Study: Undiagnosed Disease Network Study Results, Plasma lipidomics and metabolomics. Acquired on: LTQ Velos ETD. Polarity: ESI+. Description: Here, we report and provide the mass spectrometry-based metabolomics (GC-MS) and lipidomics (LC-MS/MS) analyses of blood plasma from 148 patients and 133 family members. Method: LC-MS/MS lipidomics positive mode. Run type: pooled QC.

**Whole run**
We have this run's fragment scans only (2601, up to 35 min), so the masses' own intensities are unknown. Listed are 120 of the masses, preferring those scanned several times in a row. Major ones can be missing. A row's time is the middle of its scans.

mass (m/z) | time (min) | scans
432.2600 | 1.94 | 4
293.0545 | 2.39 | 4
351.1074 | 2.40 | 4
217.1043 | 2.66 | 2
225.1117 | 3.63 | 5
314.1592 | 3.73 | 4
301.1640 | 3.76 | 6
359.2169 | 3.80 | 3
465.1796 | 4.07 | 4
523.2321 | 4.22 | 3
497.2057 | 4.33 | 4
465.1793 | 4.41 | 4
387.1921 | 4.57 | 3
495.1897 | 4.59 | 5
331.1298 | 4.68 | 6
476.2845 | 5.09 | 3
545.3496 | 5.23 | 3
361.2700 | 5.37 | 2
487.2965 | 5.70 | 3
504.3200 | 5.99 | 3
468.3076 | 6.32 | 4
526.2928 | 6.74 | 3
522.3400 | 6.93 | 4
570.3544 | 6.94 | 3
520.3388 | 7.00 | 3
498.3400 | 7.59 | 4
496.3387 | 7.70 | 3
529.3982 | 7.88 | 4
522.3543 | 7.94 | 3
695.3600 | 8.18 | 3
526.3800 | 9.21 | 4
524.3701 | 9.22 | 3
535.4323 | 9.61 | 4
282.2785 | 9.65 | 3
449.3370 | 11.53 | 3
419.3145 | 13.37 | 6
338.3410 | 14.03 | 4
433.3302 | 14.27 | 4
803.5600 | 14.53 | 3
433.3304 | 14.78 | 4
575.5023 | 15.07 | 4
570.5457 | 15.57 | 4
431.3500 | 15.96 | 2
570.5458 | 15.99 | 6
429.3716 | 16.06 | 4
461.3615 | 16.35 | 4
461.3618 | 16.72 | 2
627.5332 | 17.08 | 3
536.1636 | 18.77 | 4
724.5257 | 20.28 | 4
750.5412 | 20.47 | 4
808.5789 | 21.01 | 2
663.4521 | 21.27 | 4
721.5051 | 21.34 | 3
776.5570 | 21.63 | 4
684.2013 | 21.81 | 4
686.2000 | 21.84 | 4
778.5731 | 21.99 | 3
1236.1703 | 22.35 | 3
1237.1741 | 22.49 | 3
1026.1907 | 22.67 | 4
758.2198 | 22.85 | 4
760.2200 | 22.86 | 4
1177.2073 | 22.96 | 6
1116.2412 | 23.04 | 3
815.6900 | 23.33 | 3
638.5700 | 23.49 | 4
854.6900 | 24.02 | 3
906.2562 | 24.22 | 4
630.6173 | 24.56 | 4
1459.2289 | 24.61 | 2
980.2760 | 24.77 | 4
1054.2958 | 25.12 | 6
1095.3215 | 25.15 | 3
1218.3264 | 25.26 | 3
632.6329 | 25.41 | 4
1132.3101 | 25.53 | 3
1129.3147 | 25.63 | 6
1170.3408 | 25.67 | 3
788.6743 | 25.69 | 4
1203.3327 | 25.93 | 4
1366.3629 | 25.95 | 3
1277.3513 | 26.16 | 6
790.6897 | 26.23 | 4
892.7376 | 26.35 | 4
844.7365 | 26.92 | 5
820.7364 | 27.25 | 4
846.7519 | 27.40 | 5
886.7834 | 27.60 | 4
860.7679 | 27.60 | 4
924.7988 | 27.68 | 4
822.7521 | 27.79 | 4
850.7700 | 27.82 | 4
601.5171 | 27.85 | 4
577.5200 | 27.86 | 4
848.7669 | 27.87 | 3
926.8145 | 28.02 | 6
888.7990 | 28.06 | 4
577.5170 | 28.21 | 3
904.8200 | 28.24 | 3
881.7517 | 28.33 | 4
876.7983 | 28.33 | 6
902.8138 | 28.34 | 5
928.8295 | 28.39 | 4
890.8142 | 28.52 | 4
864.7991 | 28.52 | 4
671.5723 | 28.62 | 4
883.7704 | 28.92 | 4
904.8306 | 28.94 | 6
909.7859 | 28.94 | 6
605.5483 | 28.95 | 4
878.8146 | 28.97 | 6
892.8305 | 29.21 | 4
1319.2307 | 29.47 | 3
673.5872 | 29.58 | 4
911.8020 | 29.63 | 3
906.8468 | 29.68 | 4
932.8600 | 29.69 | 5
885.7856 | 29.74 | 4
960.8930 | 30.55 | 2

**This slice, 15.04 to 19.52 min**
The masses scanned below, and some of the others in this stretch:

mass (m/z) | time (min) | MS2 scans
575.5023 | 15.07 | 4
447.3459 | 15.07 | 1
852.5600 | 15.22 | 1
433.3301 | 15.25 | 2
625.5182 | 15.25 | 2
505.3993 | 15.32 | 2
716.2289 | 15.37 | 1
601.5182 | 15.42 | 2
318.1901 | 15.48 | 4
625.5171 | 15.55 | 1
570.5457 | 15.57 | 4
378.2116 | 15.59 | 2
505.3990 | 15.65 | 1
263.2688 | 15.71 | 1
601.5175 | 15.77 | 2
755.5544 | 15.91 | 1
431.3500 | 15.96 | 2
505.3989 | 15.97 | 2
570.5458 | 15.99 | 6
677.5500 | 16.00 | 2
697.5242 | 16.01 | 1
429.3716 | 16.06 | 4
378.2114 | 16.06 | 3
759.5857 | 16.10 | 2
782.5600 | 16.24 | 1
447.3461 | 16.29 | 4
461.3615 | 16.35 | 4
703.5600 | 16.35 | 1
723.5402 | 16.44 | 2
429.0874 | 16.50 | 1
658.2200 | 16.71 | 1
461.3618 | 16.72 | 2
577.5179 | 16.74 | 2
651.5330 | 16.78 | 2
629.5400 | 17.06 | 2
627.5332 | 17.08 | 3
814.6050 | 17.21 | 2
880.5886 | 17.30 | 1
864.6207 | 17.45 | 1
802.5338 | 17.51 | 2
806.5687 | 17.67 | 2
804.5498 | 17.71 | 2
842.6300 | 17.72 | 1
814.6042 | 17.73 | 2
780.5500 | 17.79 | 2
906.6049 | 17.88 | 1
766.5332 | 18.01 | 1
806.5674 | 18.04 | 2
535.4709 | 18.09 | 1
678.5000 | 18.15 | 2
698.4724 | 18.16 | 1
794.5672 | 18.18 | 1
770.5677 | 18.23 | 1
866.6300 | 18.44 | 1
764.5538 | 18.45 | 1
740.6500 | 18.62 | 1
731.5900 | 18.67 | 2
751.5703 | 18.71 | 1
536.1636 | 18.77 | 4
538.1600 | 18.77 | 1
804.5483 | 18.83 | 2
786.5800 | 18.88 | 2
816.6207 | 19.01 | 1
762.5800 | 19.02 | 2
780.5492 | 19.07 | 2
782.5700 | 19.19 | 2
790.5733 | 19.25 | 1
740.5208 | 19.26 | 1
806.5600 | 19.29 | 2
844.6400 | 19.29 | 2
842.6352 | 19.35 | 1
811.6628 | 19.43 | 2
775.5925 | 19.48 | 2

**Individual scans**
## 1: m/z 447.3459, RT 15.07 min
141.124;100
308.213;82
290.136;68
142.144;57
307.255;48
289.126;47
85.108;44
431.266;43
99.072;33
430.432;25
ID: Tentative composition C28H47O4+. This scan alone may not settle the call. Some main peaks are unassigned, so the spectrum may be mixed.

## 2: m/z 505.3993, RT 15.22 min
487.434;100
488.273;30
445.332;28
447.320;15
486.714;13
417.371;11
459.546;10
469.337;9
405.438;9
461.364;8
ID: Tentative composition C30H53N2O4+. This scan alone may not settle the call.

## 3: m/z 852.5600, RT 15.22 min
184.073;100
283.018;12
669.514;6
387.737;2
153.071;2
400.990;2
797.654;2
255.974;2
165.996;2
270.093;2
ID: Tentative composition C43H83NO13P+. Another ion of the same compound would help confirm this. Confidence 0.68.
Peaks:
184.073 = C5H15NO4P+

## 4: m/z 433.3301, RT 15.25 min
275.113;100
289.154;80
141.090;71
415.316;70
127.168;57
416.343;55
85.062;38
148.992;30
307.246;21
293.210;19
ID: Tentative composition C27H45O4+. Some main peaks are unassigned, so the spectrum may be mixed.

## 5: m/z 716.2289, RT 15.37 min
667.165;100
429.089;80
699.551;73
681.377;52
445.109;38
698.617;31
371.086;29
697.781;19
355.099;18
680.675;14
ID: Reads as siloxane background ion. This scan alone may not settle the call. Confidence 0.93.

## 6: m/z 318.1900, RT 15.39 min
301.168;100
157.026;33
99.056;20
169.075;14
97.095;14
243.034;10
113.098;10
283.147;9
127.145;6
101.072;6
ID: Composition C15H28NO6+; not identified further. This scan alone may not settle the call.

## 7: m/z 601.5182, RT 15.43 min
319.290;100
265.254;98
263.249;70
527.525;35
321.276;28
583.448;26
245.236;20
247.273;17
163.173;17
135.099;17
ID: Tentative composition C39H69O4+. This scan alone may not settle the call.

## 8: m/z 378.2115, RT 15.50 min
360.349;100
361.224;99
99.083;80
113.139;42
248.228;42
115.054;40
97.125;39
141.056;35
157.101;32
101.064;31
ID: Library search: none. Formula: undetermined. By mass alone: 157.101 C12H13+, 115.054 C9H7+.

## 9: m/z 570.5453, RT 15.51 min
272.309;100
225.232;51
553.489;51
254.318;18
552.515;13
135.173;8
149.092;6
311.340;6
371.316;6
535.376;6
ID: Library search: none. Formula: undetermined. By mass alone: 149.092 C5H13N2O3+.

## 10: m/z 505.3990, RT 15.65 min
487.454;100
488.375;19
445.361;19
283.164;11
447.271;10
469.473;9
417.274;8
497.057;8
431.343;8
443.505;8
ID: Tentative composition C30H53N2O4+. This scan alone may not settle the call.

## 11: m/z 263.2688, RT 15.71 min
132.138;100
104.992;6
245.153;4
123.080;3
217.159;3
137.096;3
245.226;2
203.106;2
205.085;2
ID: Tentative composition C14H35N2O2+. Confidence 0.74.
Peaks:
132.138 = C7H18NO+

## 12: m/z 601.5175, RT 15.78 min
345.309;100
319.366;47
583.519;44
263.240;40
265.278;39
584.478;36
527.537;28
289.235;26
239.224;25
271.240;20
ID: Tentative composition C39H69O4+.

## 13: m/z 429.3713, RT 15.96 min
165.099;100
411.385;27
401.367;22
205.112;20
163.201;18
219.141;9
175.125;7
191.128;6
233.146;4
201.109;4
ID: Composition C29H49O2+; not identified further. This scan alone may not settle the call. Some main peaks are unassigned, so the spectrum may be mixed.

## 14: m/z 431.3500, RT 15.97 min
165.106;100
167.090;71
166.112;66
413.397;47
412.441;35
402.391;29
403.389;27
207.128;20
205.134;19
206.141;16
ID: Tentative composition C28H47O3+. This scan alone may not settle the call. Some main peaks are unassigned, so the spectrum may be mixed.

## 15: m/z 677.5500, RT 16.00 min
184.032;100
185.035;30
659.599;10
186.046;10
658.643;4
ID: Tentative composition C37H76N2O6P+. What was isolated is the M+2 isotope of that ion.

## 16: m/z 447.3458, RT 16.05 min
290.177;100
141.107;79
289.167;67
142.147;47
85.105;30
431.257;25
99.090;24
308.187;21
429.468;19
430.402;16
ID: Tentative composition C28H47O4+. This scan alone may not settle the call. Some main peaks are unassigned, so the spectrum may be mixed.

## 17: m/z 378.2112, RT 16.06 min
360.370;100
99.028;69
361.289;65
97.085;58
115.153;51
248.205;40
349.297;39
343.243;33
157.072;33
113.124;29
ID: Tentative composition C17H32NO8+. This scan alone may not settle the call.

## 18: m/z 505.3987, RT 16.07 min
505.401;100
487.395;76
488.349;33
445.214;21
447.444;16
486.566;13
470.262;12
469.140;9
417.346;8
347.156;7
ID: Tentative composition C30H53N2O4+. This scan alone may not settle the call.

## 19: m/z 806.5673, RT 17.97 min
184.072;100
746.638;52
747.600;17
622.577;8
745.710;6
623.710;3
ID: [M+H]+ of PC 38:6, C46H80NO8P (rule-based lipid annotation). Sum composition; the individual chains are not resolved.
Peaks:
622.577 = C39H76NO4+

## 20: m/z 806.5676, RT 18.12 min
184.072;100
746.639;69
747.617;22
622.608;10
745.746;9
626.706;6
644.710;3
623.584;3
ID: Fragments are those of a phosphatidylcholine. Mass fits PC 38:6, C46H80NO8P, as [M+H]+.

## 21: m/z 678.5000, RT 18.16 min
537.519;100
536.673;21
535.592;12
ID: Reads as inorganic or metal-containing ion. This scan alone may not settle the call. Confidence 0.78.

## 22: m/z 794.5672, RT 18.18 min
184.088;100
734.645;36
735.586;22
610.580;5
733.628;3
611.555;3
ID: Tentative composition C45H81NO8P+.

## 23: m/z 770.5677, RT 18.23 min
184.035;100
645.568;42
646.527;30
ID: Tentative composition C43H81NO8P+.

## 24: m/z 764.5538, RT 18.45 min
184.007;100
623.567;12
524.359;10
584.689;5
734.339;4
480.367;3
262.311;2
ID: Tentative composition C44H79NO7P+. This scan alone may not settle the call. Confidence 0.75.

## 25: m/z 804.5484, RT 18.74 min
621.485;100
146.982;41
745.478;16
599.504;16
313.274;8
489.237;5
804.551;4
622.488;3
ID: Likely formula C44H80NO8P ([M+Na]+, ion C44H80NNaO8P+). Confidence 0.95. Class: Glycerophospholipids.
Peaks:
146.982 = C2H5NaO4P+
313.274 = C19H37O3+
489.237 = C25H39NaO6P+
599.504 = C39H67O4+
745.478 = C41H71NaO8P+
804.551 = C44H80NNaO8P+ precursor

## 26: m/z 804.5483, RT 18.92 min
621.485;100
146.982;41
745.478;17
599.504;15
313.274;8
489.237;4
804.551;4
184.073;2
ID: Likely formula C44H80NO8P ([M+Na]+, ion C44H80NNaO8P+). Confidence 0.95.
Peaks:
146.982 = C2H5NaO4P+
313.274 = C19H37O3+
489.237 = C25H39NaO6P+
599.504 = C39H67O4+
745.478 = C41H71NaO8P+
804.551 = C44H80NNaO8P+ precursor

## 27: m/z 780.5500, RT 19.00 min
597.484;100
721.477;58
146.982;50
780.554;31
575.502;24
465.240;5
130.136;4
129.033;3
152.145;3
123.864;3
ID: Likely formula C42H80NO8P ([M+Na]+, ion C42H80NNaO8P+). Confidence 0.82. Class: Glycerophospholipids.
Peaks:
146.982 = C2H5NaO4P+
721.477 = C39H71NaO8P+
780.554 = C42H80NNaO8P+ precursor

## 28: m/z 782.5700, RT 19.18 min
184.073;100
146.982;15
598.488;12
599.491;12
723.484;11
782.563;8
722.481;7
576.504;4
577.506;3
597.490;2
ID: Composition C42H82NNaO8P+; not identified further. Confidence 0.97. Class: Glycerophospholipids.
Peaks:
146.982 = C2H5NaO4P+
782.563 = C42H82NNaO8P+ precursor

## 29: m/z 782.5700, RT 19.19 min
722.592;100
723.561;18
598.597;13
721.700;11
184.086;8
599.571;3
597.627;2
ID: Tentative composition C44H81NO8P+.

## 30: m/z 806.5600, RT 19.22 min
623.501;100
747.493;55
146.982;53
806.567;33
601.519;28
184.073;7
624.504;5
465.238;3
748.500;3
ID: Tentative composition C44H82NNaO8P+. Confidence 0.74. Class: Glycerophospholipids.
Peaks:
146.982 = C2H5NaO4P+
601.519 = C39H69O4+
747.493 = C41H73NaO8P+
806.567 = C44H82NNaO8P+ precursor

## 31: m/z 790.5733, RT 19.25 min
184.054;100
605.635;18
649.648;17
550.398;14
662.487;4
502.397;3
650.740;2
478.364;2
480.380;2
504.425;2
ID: Tentative composition C46H81NO7P+. This scan alone may not settle the call.

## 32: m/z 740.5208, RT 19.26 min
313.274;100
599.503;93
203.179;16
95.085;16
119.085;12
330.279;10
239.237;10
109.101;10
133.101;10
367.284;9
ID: Lipid: PE 36:4 (C41H74NO8P, [M+H]+).
Peaks:
95.085 = C7H11+
109.101 = C8H13+
119.085 = C9H11+
133.101 = C10H13+
203.179 = C15H23+
239.237 = C16H31O+
313.274 = C19H37O3+
330.279 = C22H36NO+
367.284 = C22H39O4+
599.503 = C39H67O4+

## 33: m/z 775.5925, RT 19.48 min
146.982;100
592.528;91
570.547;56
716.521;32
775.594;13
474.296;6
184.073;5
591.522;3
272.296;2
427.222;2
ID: Tentative composition C42H84N2O8P+. This scan alone may not settle the call. Confidence 0.69.
Peaks:
184.073 = C5H15NO4P+
474.296 = C24H45NO6P+
570.547 = C35H72NO4+
592.528 = C37H70NO4+
716.521 = C39H75NO8P+
775.594 = C42H84N2O8P+ precursor

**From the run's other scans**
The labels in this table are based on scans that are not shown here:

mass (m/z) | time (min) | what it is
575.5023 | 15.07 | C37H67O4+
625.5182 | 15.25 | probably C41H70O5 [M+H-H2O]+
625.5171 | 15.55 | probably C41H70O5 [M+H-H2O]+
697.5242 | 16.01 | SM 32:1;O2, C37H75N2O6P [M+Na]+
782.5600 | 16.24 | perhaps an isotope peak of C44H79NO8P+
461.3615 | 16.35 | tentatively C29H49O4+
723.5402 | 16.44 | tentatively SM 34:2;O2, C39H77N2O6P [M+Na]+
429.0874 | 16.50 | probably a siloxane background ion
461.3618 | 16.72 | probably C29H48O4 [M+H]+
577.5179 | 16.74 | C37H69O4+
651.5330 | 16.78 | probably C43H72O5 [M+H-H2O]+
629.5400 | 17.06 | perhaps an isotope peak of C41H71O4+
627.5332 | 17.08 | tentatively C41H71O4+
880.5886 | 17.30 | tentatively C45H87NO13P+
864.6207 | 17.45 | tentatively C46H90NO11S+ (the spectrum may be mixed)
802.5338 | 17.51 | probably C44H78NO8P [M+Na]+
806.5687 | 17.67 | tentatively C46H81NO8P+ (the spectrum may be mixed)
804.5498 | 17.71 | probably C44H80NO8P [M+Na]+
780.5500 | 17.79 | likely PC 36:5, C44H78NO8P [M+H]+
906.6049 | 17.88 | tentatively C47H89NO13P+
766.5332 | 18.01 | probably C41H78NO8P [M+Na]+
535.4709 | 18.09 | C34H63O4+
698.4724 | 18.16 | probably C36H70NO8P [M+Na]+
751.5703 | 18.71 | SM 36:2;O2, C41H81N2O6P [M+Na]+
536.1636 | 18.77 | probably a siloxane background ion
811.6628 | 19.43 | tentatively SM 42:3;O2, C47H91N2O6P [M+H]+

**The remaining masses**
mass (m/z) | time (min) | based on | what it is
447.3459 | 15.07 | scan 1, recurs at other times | tentatively C28H47O4+ (the spectrum may be mixed) (perhaps background, or a peak's tail)
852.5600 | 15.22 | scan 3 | tentatively C43H83NO13P+
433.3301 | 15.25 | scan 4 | tentatively C27H45O4+ (the spectrum may be mixed)
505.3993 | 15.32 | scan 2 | tentatively C30H53N2O4+
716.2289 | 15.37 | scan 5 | probably a siloxane background ion
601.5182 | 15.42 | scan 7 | tentatively C39H69O4+
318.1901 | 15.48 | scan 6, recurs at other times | probably C15H28NO6+ (perhaps background, or a peak's tail)
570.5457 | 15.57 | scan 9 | no label
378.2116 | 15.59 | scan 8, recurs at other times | no label (perhaps background, or a peak's tail)
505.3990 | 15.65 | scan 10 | tentatively C30H53N2O4+
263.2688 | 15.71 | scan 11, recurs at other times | tentatively C14H35N2O2+ (perhaps background, or a peak's tail)
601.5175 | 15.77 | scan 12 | tentatively C39H69O4+
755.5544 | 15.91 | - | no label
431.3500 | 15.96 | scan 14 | tentatively C28H47O3+ (the spectrum may be mixed)
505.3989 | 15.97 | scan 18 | tentatively C30H53N2O4+
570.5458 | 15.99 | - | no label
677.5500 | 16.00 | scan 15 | perhaps an isotope peak of C37H76N2O6P+
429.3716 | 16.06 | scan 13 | probably C29H49O2+ (the spectrum may be mixed)
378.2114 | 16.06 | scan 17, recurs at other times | tentatively C17H32NO8+ (perhaps background, or a peak's tail)
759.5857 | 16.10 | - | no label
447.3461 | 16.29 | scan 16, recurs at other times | tentatively C28H47O4+ (the spectrum may be mixed) (perhaps background, or a peak's tail)
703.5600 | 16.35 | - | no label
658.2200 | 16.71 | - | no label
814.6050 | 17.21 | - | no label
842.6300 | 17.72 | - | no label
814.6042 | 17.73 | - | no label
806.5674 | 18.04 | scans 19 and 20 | PC 38:6, C46H80NO8P [M+H]+
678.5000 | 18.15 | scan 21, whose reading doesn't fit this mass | no label
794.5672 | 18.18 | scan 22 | tentatively C45H81NO8P+
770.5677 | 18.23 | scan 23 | tentatively C43H81NO8P+
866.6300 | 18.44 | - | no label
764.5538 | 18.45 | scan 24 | tentatively C44H79NO7P+
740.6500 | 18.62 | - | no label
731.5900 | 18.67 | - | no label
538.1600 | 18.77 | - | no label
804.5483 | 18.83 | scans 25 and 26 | probably C44H80NO8P [M+Na]+
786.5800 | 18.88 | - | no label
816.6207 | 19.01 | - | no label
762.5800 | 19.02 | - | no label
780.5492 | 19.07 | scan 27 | probably C42H80NO8P [M+Na]+
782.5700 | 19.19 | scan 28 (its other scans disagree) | C42H82NNaO8P+
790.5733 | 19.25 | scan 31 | tentatively C46H81NO7P+
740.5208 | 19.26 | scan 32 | PE 36:4, C41H74NO8P [M+H]+
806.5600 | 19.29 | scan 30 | tentatively C44H82NNaO8P+
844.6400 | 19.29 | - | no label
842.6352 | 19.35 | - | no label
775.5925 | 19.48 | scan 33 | tentatively C42H84N2O8P+